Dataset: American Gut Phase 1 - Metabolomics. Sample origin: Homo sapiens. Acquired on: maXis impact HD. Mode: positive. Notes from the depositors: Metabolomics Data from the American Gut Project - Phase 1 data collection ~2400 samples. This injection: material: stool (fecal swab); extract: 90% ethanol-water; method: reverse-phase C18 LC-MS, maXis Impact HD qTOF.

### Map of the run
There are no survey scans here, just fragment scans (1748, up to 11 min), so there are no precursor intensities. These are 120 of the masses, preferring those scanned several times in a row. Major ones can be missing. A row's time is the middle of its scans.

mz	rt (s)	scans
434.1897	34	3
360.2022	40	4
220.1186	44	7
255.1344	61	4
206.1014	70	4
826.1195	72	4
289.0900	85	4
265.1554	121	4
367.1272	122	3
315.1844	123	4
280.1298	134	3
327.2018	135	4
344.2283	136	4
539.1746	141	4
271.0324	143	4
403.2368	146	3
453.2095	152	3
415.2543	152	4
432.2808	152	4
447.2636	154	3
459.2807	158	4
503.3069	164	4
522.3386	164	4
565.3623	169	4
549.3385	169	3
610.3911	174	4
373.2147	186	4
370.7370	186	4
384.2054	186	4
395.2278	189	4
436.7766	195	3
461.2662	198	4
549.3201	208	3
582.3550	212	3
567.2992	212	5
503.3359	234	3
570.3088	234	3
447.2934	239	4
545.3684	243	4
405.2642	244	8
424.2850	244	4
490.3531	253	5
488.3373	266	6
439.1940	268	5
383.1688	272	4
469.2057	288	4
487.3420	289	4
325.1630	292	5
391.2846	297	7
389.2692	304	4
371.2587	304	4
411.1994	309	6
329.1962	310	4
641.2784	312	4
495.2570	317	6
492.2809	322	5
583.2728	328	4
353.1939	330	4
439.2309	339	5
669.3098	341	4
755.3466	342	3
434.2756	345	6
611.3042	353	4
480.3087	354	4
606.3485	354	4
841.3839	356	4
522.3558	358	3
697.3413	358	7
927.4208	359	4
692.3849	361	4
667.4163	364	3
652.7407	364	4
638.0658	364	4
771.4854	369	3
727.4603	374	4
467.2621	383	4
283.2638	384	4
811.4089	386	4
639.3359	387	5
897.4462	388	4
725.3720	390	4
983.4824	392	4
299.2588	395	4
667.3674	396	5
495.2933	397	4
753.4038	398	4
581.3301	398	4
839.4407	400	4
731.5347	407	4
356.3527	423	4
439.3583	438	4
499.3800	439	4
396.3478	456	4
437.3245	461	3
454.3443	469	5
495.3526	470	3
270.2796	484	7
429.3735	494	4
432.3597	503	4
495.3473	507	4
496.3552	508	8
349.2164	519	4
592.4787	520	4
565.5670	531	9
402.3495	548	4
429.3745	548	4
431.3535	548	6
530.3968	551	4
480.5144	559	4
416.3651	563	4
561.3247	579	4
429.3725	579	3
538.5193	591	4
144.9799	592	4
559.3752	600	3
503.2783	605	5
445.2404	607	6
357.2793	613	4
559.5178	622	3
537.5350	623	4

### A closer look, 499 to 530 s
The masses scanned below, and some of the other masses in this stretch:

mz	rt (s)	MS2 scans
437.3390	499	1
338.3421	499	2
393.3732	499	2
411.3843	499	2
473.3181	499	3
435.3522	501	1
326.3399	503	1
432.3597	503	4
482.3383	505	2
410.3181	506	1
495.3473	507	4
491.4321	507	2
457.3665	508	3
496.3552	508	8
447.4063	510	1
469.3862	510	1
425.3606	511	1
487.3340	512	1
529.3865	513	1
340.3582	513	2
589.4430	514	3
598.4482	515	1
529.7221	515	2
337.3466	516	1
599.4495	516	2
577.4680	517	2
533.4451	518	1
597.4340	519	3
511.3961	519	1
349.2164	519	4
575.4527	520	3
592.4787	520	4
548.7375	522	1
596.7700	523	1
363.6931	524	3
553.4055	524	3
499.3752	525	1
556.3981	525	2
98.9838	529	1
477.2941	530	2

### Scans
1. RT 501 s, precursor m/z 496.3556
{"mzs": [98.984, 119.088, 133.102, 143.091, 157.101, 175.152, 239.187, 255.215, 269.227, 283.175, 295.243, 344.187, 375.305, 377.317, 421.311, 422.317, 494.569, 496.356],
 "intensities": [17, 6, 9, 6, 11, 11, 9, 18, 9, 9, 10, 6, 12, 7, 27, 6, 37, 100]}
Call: Small ions: 157.101 C12H13+, 133.102 C10H13+. Formula: undetermined. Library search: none.

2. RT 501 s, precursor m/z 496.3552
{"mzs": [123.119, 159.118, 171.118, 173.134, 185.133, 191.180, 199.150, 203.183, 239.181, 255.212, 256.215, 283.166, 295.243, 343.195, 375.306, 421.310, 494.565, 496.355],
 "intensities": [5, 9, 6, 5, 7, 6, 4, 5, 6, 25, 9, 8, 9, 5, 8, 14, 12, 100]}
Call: Small ions: 171.118 C13H15+. Formula: undetermined. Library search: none.

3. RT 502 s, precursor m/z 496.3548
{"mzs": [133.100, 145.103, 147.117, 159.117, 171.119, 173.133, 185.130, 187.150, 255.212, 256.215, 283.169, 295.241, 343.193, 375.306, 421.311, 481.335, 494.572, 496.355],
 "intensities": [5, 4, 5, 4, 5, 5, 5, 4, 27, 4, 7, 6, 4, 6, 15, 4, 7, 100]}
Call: Small ions: 173.133 C13H17+, 159.117 C12H15+, 147.117 C11H15+. Formula: undetermined. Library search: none.

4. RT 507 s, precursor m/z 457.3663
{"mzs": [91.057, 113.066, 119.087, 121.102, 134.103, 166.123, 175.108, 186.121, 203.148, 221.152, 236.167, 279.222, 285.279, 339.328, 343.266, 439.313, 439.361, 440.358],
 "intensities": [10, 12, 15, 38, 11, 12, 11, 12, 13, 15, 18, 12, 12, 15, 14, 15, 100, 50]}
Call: Ion formula probably C30H49O3+. This scan alone may not settle the call.

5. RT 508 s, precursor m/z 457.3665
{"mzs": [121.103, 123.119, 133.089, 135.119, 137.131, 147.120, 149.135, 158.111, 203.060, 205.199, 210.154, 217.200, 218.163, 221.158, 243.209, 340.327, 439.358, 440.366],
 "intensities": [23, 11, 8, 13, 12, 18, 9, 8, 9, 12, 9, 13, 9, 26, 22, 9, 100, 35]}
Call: Ion formula probably C30H49O3+. This scan alone may not settle the call.

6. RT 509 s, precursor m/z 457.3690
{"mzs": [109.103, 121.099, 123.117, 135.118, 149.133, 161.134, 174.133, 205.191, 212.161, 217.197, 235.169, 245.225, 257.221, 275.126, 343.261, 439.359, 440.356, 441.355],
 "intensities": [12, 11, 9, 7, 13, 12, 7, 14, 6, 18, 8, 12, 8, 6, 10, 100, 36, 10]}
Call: Composition C30H49O3+; not identified further.

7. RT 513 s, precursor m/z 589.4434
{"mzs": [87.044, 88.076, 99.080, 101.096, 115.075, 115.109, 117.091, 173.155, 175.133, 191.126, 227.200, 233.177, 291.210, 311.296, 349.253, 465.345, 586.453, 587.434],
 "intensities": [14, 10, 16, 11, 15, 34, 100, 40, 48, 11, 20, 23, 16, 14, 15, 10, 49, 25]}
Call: Small ions: 117.091 C6H13O2+, 88.076 C4H10NO+, 87.044 C4H7O2+. Formula: undetermined. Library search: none.

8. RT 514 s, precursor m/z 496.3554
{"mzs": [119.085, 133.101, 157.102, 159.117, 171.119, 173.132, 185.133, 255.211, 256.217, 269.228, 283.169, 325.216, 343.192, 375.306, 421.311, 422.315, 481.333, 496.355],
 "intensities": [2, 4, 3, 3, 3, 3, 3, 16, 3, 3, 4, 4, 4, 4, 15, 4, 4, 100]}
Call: Small ions: 173.132 C13H17+, 159.117 C12H15+, 157.102 C12H13+, 133.101 C10H13+. Ranked ion formulas (unconfirmed): C28H51NO4P+ 0.17. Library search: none.

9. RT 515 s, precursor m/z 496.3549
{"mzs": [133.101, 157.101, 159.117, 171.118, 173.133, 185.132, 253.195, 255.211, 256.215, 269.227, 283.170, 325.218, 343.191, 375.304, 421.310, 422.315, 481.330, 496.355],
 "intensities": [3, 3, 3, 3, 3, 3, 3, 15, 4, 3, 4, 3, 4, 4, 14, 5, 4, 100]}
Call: Small ions: 173.133 C13H17+, 159.117 C12H15+, 157.101 C12H13+, 133.101 C10H13+. Formula: undetermined. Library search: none.

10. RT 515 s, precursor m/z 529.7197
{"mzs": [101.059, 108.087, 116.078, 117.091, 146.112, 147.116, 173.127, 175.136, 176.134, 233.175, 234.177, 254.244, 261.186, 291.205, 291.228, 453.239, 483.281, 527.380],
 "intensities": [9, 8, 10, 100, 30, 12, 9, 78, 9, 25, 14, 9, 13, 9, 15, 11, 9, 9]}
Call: Small ions: 117.091 C6H13O2+. Formula: undetermined. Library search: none.

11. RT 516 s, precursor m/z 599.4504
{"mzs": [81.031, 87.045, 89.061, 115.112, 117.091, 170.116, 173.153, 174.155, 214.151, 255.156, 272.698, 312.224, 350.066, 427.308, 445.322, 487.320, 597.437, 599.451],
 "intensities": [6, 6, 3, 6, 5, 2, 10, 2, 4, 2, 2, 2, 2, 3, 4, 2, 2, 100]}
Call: Ion formula probably C32H64NaO8+. Another ion of the same compound would help confirm this.

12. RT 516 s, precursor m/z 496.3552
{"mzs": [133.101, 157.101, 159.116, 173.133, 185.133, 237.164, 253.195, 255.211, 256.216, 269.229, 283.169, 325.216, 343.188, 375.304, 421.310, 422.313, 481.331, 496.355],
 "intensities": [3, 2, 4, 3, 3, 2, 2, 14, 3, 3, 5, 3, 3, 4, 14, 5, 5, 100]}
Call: Small ions: 173.133 C13H17+, 133.101 C10H13+. Formula: undetermined. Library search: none.

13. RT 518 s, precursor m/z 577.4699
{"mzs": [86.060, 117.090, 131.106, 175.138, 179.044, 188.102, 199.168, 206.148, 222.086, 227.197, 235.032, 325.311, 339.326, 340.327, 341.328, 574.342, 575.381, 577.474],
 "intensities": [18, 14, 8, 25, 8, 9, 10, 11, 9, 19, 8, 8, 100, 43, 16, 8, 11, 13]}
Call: Ion formula probably C32H65O8+. This scan alone may not settle the call.

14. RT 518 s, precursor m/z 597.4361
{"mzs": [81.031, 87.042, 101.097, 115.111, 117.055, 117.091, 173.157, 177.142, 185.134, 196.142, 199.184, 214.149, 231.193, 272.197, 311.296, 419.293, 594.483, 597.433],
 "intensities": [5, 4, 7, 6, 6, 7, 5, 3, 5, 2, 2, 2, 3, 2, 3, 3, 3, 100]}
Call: Small ions: 117.091 C6H13O2+, 117.055 C5H9O3+, 101.097 C6H13O+. Formula: undetermined. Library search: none.

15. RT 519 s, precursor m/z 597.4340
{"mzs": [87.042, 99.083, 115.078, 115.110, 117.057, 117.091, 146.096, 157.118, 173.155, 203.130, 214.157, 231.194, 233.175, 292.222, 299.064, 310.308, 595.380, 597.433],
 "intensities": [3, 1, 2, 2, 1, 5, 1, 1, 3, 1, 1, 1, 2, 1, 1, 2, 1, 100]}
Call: Ion formula probably C32H62NaO8+. Another ion of the same compound would help confirm this.

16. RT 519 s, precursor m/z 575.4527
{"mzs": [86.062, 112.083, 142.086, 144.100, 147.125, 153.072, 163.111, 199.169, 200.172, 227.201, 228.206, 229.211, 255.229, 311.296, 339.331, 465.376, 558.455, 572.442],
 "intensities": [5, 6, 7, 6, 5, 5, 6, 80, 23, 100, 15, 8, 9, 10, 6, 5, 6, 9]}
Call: Ion formula probably C32H63O8+. This scan alone may not settle the call.
Peaks: 199.169 C12H23O2+; 227.201 C14H27O2+

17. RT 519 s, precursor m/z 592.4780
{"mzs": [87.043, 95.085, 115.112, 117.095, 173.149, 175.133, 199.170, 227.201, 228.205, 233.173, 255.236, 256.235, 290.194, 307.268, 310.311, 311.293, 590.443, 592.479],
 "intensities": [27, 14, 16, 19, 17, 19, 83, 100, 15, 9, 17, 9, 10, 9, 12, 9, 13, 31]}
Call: Ion formula probably C32H66NO8+. This scan alone may not settle the call.
Peaks: 87.043 C4H7O2+; 95.085 C7H11+; 115.112 C7H15O+; 175.133 C9H19O3+; 199.170 C12H23O2+; 227.201 C14H27O2+; 310.311 C20H40NO+; 592.479 precursor

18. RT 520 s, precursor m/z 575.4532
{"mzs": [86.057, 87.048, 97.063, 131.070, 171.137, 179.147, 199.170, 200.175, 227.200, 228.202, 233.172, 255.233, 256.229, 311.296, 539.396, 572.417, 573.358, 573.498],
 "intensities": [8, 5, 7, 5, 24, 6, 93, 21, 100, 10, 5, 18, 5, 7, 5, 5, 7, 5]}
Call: Ion formula probably C32H63O8+. This scan alone may not settle the call.
Peaks: 131.070 C6H11O3+; 171.137 C10H19O2+; 199.170 C12H23O2+; 227.200 C14H27O2+; 255.233 C16H31O2+; 311.296 C20H39O2+

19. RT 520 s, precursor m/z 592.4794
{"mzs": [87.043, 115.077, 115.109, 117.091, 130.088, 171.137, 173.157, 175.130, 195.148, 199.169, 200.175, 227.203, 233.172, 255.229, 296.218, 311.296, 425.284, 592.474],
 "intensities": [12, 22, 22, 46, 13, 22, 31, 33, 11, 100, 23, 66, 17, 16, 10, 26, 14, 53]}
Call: Small ions: 117.091 C6H13O2+. Formula: undetermined. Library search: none.

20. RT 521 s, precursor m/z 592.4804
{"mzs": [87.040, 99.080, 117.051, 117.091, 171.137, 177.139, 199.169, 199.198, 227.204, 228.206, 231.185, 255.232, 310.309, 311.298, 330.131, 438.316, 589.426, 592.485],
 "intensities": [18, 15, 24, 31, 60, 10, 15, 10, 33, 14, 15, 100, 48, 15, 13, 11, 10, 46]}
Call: Ion formula probably C32H66NO8+. This scan alone may not settle the call.

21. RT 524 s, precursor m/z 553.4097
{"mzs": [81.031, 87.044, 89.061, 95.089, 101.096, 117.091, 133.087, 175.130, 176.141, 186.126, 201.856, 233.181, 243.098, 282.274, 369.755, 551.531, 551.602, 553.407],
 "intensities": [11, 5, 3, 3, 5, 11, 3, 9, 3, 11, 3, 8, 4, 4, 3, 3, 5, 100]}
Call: Ion formula probably C30H58NaO7+. This scan alone may not settle the call.

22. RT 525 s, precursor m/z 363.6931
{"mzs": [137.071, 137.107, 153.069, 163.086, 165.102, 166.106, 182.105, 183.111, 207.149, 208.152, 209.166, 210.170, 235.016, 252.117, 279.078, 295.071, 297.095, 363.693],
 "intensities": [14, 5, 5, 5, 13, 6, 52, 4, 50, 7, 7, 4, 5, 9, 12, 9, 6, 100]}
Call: Small ions: 137.107 C8H13N2+, 137.071 C7H9N2O+. Formula: undetermined. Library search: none.

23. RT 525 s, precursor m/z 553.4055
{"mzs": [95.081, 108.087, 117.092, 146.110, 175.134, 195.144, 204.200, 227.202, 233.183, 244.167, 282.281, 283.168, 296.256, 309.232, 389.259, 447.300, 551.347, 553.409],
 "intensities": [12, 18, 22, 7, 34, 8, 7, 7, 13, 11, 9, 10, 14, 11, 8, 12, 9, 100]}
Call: Small ions: 117.092 C6H13O2+. Formula: undetermined. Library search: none.

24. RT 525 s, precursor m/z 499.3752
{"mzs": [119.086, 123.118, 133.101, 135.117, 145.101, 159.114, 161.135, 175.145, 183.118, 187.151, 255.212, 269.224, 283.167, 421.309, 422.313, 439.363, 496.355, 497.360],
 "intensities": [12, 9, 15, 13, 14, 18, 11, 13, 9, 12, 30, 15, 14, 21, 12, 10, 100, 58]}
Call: Small ions: 135.117 C10H15+, 133.101 C10H13+. Formula: undetermined. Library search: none.

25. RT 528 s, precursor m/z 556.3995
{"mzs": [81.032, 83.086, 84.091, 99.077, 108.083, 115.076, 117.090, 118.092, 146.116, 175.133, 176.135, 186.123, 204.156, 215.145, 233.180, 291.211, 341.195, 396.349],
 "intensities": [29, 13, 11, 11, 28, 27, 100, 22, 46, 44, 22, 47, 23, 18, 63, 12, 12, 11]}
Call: Small ions: 115.076 C6H11O2+, 83.086 C6H11+. Formula: undetermined. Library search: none.

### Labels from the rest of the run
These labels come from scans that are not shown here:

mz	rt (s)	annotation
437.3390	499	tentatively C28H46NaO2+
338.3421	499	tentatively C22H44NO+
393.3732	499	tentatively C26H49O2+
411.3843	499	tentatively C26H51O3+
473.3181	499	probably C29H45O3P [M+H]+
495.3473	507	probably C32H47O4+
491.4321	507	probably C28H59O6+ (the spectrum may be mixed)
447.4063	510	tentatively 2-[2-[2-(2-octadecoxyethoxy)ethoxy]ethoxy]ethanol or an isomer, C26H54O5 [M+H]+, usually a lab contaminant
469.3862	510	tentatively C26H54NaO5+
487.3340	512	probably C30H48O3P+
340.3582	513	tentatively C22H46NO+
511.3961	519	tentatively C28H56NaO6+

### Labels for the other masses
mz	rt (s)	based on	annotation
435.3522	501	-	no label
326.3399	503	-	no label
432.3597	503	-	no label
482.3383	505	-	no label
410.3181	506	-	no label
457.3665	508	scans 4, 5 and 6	tentatively C30H49O3+
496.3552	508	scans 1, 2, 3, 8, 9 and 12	no label
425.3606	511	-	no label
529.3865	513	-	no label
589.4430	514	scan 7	no label
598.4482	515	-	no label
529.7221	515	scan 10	no label
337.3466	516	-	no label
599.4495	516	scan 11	tentatively C32H64NaO8+
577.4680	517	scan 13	tentatively C32H65O8+
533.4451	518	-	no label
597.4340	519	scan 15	tentatively C32H62NaO8+
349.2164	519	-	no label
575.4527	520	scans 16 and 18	tentatively C32H63O8+
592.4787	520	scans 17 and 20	tentatively C32H66NO8+
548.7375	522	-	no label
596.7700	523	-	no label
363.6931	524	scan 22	no label
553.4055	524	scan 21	tentatively C30H58NaO7+
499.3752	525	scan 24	no label
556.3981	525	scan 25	no label
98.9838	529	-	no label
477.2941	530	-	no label